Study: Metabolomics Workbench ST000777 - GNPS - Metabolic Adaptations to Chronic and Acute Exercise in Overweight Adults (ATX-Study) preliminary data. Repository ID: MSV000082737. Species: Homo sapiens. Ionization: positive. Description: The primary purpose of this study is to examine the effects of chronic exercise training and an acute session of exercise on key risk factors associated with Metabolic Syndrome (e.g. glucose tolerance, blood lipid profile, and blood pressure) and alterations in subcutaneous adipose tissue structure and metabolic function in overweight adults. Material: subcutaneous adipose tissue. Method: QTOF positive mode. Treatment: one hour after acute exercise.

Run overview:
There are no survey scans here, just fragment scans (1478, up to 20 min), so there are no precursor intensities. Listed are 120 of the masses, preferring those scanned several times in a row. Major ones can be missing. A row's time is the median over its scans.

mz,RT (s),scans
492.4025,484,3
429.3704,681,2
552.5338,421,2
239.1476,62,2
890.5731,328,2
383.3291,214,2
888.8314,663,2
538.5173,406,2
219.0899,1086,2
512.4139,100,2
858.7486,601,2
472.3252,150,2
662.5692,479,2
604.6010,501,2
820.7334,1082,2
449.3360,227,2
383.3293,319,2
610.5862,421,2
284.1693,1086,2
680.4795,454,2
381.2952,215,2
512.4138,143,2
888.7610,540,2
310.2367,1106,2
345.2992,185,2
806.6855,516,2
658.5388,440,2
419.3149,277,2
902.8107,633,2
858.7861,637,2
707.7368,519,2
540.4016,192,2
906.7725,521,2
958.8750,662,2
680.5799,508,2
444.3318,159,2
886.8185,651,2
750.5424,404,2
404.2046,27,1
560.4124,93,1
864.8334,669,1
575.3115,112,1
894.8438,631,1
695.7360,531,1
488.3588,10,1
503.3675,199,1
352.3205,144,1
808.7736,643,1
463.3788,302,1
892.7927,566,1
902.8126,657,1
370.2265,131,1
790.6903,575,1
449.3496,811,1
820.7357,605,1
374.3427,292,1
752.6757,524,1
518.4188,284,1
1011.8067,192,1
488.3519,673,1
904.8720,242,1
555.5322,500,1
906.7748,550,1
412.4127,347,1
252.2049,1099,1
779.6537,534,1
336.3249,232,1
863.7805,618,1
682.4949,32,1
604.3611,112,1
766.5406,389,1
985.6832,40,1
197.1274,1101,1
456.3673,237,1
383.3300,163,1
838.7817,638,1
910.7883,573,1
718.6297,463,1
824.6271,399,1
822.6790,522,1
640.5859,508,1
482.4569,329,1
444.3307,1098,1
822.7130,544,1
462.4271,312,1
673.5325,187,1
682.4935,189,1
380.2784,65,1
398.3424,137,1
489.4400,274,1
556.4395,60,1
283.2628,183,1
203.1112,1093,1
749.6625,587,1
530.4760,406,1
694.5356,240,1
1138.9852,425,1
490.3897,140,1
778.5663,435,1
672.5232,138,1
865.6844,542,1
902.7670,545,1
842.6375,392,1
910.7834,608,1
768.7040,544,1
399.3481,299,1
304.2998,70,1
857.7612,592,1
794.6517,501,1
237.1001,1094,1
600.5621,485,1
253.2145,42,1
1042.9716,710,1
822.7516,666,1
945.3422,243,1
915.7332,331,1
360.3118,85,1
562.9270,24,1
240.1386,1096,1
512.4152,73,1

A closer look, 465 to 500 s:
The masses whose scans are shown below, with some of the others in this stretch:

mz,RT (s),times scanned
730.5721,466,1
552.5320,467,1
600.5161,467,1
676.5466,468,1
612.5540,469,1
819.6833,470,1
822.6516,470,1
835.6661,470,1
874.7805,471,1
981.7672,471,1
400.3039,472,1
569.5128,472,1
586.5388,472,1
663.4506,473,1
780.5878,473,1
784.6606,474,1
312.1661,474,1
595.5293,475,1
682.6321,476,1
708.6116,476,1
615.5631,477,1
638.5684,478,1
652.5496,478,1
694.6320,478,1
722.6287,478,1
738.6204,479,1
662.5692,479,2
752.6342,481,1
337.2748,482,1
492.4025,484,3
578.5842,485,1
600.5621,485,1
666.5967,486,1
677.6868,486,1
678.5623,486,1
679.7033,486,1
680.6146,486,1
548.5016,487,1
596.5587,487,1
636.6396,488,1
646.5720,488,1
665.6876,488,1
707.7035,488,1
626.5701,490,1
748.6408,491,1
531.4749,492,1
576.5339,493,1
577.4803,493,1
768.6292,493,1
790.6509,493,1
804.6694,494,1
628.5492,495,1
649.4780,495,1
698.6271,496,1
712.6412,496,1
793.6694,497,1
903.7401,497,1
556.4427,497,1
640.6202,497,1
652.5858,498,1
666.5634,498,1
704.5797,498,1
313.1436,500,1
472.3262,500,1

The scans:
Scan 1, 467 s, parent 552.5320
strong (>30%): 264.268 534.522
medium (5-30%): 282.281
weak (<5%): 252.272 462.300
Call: [M+H]+ of Cer 18:1;O2/17:0, C35H69NO3 (rule-based lipid annotation).
Peak formulas, by exact mass:
- m/z 534.522 C35H68NO2+
- m/z 282.281 C18H36NO+
- m/z 264.268 C18H34N+

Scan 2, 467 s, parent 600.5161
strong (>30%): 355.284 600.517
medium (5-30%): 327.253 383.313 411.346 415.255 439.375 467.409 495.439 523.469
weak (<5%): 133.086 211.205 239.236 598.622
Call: Lipid: TG 32:0 (C35H66O6, [M+NH4]+).
Peak formulas, by exact mass:
- m/z 600.517 precursor
- m/z 523.469 C33H63O4+
- m/z 495.439 C31H59O4+
- m/z 467.409 C29H55O4+
- m/z 411.346 C25H47O4+
- m/z 355.284 C21H39O4+
- m/z 327.253 C19H35O4+
- m/z 211.205 C14H27O+

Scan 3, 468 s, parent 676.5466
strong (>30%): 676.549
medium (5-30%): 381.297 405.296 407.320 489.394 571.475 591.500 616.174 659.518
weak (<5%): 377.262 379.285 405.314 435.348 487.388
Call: triacylglycerol; TG 38:4; C41H70O6; [M+NH4]+.
Peak formulas, by exact mass:
- m/z 676.549 precursor
- m/z 591.500 C37H67O5+
- m/z 571.475 C37H63O4+
- m/z 489.394 C31H53O4+
- m/z 435.348 C27H47O4+
- m/z 379.285 C23H39O4+

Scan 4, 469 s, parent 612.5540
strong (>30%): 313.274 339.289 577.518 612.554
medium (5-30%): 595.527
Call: DG 16:0_18:1, C37H70O5, [M+NH4]+; diacylglycerol by its class-specific fragments.
Peak formulas, by exact mass:
- m/z 612.554 precursor
- m/z 595.527 C37H71O5+
- m/z 577.518 C37H69O4+
- m/z 339.289 C21H39O3+
- m/z 313.274 C19H37O3+

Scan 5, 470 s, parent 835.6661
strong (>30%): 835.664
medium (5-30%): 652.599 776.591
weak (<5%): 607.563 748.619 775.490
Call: Probably SM 42:2;O2, C47H93N2O6P, as [M+Na]+. (p = 0.78).
Peak formulas, by exact mass:
- m/z 835.664 precursor
- m/z 776.591 C44H84NNaO6P+
- m/z 652.599 C42H79NNaO2+

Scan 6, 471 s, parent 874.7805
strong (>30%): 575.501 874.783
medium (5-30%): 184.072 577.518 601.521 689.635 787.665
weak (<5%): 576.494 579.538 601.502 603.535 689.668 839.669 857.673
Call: The ion is C55H104NO6+. (p = 0.99).
Peak formulas, by exact mass:
- m/z 874.783 precursor
- m/z 689.635 C44H83NO4+•
- m/z 603.535 C39H71O4+
- m/z 601.521 C39H69O4+
- m/z 579.538 C37H71O4+
- m/z 577.518 C37H69O4+
- m/z 575.501 C37H67O4+

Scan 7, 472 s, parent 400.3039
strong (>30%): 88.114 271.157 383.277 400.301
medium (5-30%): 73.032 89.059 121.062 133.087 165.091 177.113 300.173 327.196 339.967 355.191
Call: By mass alone: 89.059 C4H9O2+.

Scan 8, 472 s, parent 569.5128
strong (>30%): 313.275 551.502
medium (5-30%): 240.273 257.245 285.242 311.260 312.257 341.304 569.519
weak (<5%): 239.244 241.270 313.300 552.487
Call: Ion formula probably C35H69O5+.
Peak formulas, by exact mass:
- m/z 569.519 precursor
- m/z 551.502 C35H67O4+
- m/z 341.304 C21H41O3+
- m/z 313.275 C19H37O3+
- m/z 311.260 C19H35O3+
- m/z 285.242 C17H33O3+

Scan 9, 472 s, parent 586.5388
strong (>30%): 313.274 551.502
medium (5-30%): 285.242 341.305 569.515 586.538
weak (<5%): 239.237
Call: diacylglycerol; DG 16:0_16:0; C35H68O5; [M+NH4]+.
Peak formulas, by exact mass:
- m/z 586.538 precursor
- m/z 569.515 C35H69O5+
- m/z 551.502 C35H67O4+
- m/z 341.305 C21H41O3+
- m/z 313.274 C19H37O3+
- m/z 285.242 C17H33O3+

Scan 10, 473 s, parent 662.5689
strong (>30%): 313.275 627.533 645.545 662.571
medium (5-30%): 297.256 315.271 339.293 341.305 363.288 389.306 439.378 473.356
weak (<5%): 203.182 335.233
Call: [M+NH4]+ of DG 16:0_22:4, C41H72O5 (rule-based lipid annotation). Chain lengths come from the fragments; sn-positions and double-bond positions are open.
Peak formulas, by exact mass:
- m/z 662.571 precursor
- m/z 645.545 C41H73O5+
- m/z 627.533 C41H71O4+
- m/z 439.378 C27H51O4+
- m/z 389.306 C25H41O3+
- m/z 363.288 C23H39O3+
- m/z 341.305 C21H41O3+
- m/z 339.293 C24H37N+•
- m/z 313.275 C19H37O3+

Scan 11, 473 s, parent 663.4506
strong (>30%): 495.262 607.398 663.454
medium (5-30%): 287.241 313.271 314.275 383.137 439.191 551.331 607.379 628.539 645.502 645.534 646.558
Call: The ion is C42H64O4P+.

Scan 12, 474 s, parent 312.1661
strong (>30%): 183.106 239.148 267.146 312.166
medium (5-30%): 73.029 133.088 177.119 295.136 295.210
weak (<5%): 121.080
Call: Precursor loses CH3NO to 267.146. By mass alone: 73.029 C3H5O2+.

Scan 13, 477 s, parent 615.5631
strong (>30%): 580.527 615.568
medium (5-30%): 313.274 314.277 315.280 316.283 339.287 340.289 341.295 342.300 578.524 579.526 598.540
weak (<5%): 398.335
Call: Candidate ion formulas, none certain: C36H75N2O5+, score 0.81. Top candidate: [M+H]+ of C36H74N2O5. Under C36H75N2O5+: fragments: 598.540 C36H72NO5+, 580.527 C36H70NO4+, 342.300 C20H40NO3+, 315.280 C21H35N2+, 313.274 C19H37O3+. Precursor loses NH3 to 598.540, H2O + NH3 to 580.527.

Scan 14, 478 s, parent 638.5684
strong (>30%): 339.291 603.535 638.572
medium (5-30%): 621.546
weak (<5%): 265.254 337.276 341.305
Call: diacylglycerol; DG 18:1_18:1; C39H72O5; [M+NH4]+.
Peak formulas, by exact mass:
- m/z 638.572 precursor
- m/z 621.546 C39H73O5+
- m/z 603.535 C39H71O4+
- m/z 339.291 C21H39O3+

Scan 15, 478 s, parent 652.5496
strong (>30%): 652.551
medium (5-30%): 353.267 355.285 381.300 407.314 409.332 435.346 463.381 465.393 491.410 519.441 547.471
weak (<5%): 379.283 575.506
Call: Lipid: TG 36:2 (C39H70O6, [M+NH4]+).
Peak formulas, by exact mass:
- m/z 652.551 precursor
- m/z 575.506 C37H67O4+
- m/z 547.471 C35H63O4+
- m/z 519.441 C33H59O4+
- m/z 491.410 C31H55O4+
- m/z 465.393 C29H53O4+
- m/z 463.381 C29H51O4+
- m/z 435.346 C27H47O4+
- m/z 409.332 C25H45O4+
- m/z 407.314 C25H43O4+
- m/z 381.300 C23H41O4+
- m/z 379.283 C23H39O4+
- m/z 355.285 C21H39O4+
- m/z 353.267 C21H37O4+

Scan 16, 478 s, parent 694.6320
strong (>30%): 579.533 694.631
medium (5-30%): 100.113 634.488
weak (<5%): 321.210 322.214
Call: Ion formula probably C43H84NO5+. (p = 0.70).
Peak formulas, by exact mass:
- m/z 694.631 precursor
- m/z 579.533 C37H71O4+

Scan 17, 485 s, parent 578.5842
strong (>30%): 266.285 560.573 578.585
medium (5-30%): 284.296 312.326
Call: The ion is C38H76NO2+. (p = 1.00).
Peak formulas, by exact mass:
- m/z 578.585 precursor
- m/z 312.326 C20H42NO+
- m/z 284.296 C18H38NO+
- m/z 266.285 C18H36N+

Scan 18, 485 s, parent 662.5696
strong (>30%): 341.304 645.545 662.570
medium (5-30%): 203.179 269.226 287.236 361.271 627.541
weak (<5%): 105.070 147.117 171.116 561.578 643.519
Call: Ion formula probably C41H76NO5+.
Peak formulas, by exact mass:
- m/z 662.570 precursor
- m/z 645.545 C41H73O5+
- m/z 341.304 C21H41O3+
- m/z 287.236 C20H31O+
- m/z 269.226 C20H29+
- m/z 203.179 C15H23+

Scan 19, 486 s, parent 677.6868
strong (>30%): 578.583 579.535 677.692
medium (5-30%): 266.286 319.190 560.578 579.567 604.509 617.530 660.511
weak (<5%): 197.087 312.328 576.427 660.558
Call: Reads as inorganic or metal-containing ion. (p = 0.80)

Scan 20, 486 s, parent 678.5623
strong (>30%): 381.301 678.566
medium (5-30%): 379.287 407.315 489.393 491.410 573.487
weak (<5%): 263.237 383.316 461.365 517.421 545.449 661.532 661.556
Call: Lipid: TG 38:3 (C41H72O6, [M+NH4]+).
Peak formulas, by exact mass:
- m/z 678.566 precursor
- m/z 573.487 C37H65O4+
- m/z 491.410 C31H55O4+
- m/z 489.393 C31H53O4+
- m/z 461.365 C29H49O4+
- m/z 407.315 C25H43O4+
- m/z 383.316 C23H43O4+
- m/z 381.301 C23H41O4+
- m/z 263.237 C18H31O+

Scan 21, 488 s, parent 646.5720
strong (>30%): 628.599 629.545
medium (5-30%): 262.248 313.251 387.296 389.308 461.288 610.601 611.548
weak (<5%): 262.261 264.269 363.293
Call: The ion is C39H77NNaO4+. Another ion of the same compound would help confirm this.

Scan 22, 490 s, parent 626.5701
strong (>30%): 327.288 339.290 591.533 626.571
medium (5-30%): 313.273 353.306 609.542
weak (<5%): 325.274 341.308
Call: DG 17:0_18:1, C38H72O5, [M+NH4]+; diacylglycerol by its class-specific fragments.
Peak formulas, by exact mass:
- m/z 626.571 precursor
- m/z 609.542 C38H73O5+
- m/z 591.533 C38H71O4+
- m/z 353.306 C22H41O3+
- m/z 339.290 C21H39O3+
- m/z 327.288 C20H39O3+
- m/z 313.273 C19H37O3+

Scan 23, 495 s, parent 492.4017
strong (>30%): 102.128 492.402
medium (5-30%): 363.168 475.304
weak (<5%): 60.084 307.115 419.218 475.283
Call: Ion formula probably C30H54NO4+. A better scan would help confirm this. (p = 0.80)

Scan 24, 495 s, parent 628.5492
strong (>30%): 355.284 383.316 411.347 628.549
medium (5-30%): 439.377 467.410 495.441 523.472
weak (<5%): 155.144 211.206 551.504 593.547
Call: Level 3: TG 34:0 | C37H70O6 | [M+NH4]+.
Peak formulas, by exact mass:
- m/z 628.549 precursor
- m/z 551.504 C35H67O4+
- m/z 523.472 C33H63O4+
- m/z 495.441 C31H59O4+
- m/z 467.410 C29H55O4+
- m/z 439.377 C27H51O4+
- m/z 411.347 C25H47O4+
- m/z 383.316 C23H43O4+
- m/z 355.284 C21H39O4+

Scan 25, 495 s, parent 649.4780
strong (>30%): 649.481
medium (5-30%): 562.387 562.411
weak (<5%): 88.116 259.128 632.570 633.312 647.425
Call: Appears at about the same time as scan 24, and together they fit one molecule, C37H70O6, as [M+NH4]+ there and [M+K]+ here. That would make the ion C37H70KO6+.

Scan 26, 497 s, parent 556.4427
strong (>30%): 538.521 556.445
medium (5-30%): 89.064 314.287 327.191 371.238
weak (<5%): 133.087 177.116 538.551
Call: Ion formula probably C28H62NO9+. A better scan would help confirm this.

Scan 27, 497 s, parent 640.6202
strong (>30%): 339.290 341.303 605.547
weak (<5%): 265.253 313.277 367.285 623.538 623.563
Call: The ion is C40H82NO4+. (p = 0.97).
Peak formulas, by exact mass:
- m/z 341.303 C21H41O3+
- m/z 339.290 C21H39O3+

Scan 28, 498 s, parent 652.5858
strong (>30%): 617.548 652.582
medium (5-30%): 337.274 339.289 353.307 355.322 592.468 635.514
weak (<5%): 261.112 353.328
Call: The ion is C40H78NO5+. (p = 1.00).
Peak formulas, by exact mass:
- m/z 652.582 precursor
- m/z 617.548 C40H73O4+
- m/z 355.322 C22H43O3+
- m/z 339.289 C21H39O3+
- m/z 337.274 C21H37O3+

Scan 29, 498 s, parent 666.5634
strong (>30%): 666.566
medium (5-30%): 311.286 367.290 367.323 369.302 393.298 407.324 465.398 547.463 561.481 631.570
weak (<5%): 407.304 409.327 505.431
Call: Ion formula probably C40H76NO6+. A better scan would help confirm this.

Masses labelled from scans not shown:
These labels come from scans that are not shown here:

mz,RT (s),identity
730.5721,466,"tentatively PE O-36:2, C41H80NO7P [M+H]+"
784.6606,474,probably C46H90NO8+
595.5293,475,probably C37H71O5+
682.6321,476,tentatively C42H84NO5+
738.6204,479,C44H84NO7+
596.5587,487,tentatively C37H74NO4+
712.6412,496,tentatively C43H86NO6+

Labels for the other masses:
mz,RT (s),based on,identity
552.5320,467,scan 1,"Cer 18:1;O2/17:0, C35H69NO3 [M+H]+"
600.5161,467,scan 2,"TG 32:0, C35H66O6 [M+NH4]+"
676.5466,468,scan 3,"TG 38:4, C41H70O6 [M+NH4]+"
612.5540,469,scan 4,"DG 16:0_18:1, C37H70O5 [M+NH4]+"
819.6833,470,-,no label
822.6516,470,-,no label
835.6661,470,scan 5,"likely SM 42:2;O2, C47H93N2O6P [M+Na]+"
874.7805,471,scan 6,C55H104NO6+
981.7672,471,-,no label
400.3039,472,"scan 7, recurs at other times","no label (perhaps background, or a peak's tail)"
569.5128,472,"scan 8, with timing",probably [M+H]+ of the molecule that gives 586.5388 (DG 16:0_16:0)
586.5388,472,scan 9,"DG 16:0_16:0, C35H68O5 [M+NH4]+"
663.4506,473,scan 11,probably C42H64O4P+
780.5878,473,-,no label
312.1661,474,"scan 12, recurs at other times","no label (perhaps background, or a peak's tail)"
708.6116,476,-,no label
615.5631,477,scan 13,no label
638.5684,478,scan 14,"DG 18:1_18:1, C39H72O5 [M+NH4]+"
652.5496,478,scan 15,"TG 36:2, C39H70O6 [M+NH4]+"
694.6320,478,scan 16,tentatively C43H84NO5+
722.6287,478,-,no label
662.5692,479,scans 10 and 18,"DG 16:0_22:4, C41H72O5 [M+NH4]+"
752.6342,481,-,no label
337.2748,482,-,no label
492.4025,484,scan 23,tentatively C30H54NO4+
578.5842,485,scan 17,C38H76NO2+
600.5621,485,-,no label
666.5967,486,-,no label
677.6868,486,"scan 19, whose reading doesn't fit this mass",no label
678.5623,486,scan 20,"TG 38:3, C41H72O6 [M+NH4]+"
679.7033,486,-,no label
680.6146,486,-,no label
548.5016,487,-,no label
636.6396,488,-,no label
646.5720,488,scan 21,probably C39H77NNaO4+
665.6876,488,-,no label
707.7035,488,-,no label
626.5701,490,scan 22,"DG 17:0_18:1, C38H72O5 [M+NH4]+"
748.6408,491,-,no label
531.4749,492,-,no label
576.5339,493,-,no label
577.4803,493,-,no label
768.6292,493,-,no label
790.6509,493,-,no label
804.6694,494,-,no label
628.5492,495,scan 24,"TG 34:0, C37H70O6 [M+NH4]+"
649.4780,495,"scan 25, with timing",probably [M+K]+ of the molecule that gives 628.5492 (TG 34:0)
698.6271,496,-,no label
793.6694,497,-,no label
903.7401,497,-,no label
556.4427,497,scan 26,tentatively C28H62NO9+
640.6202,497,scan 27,C40H82NO4+
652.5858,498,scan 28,C40H78NO5+
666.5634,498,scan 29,tentatively C40H76NO6+
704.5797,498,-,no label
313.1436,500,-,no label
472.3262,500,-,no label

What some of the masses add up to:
- At 472 s, 2 masses probably come from one molecule, DG 16:0_16:0 (C35H68O5): 586.5388 [M+NH4]+ and 569.5128 [M+H]+.
- At 495 s, 2 masses probably come from one molecule, TG 34:0 (C37H70O6): 628.5492 [M+NH4]+ and 649.4780 [M+K]+.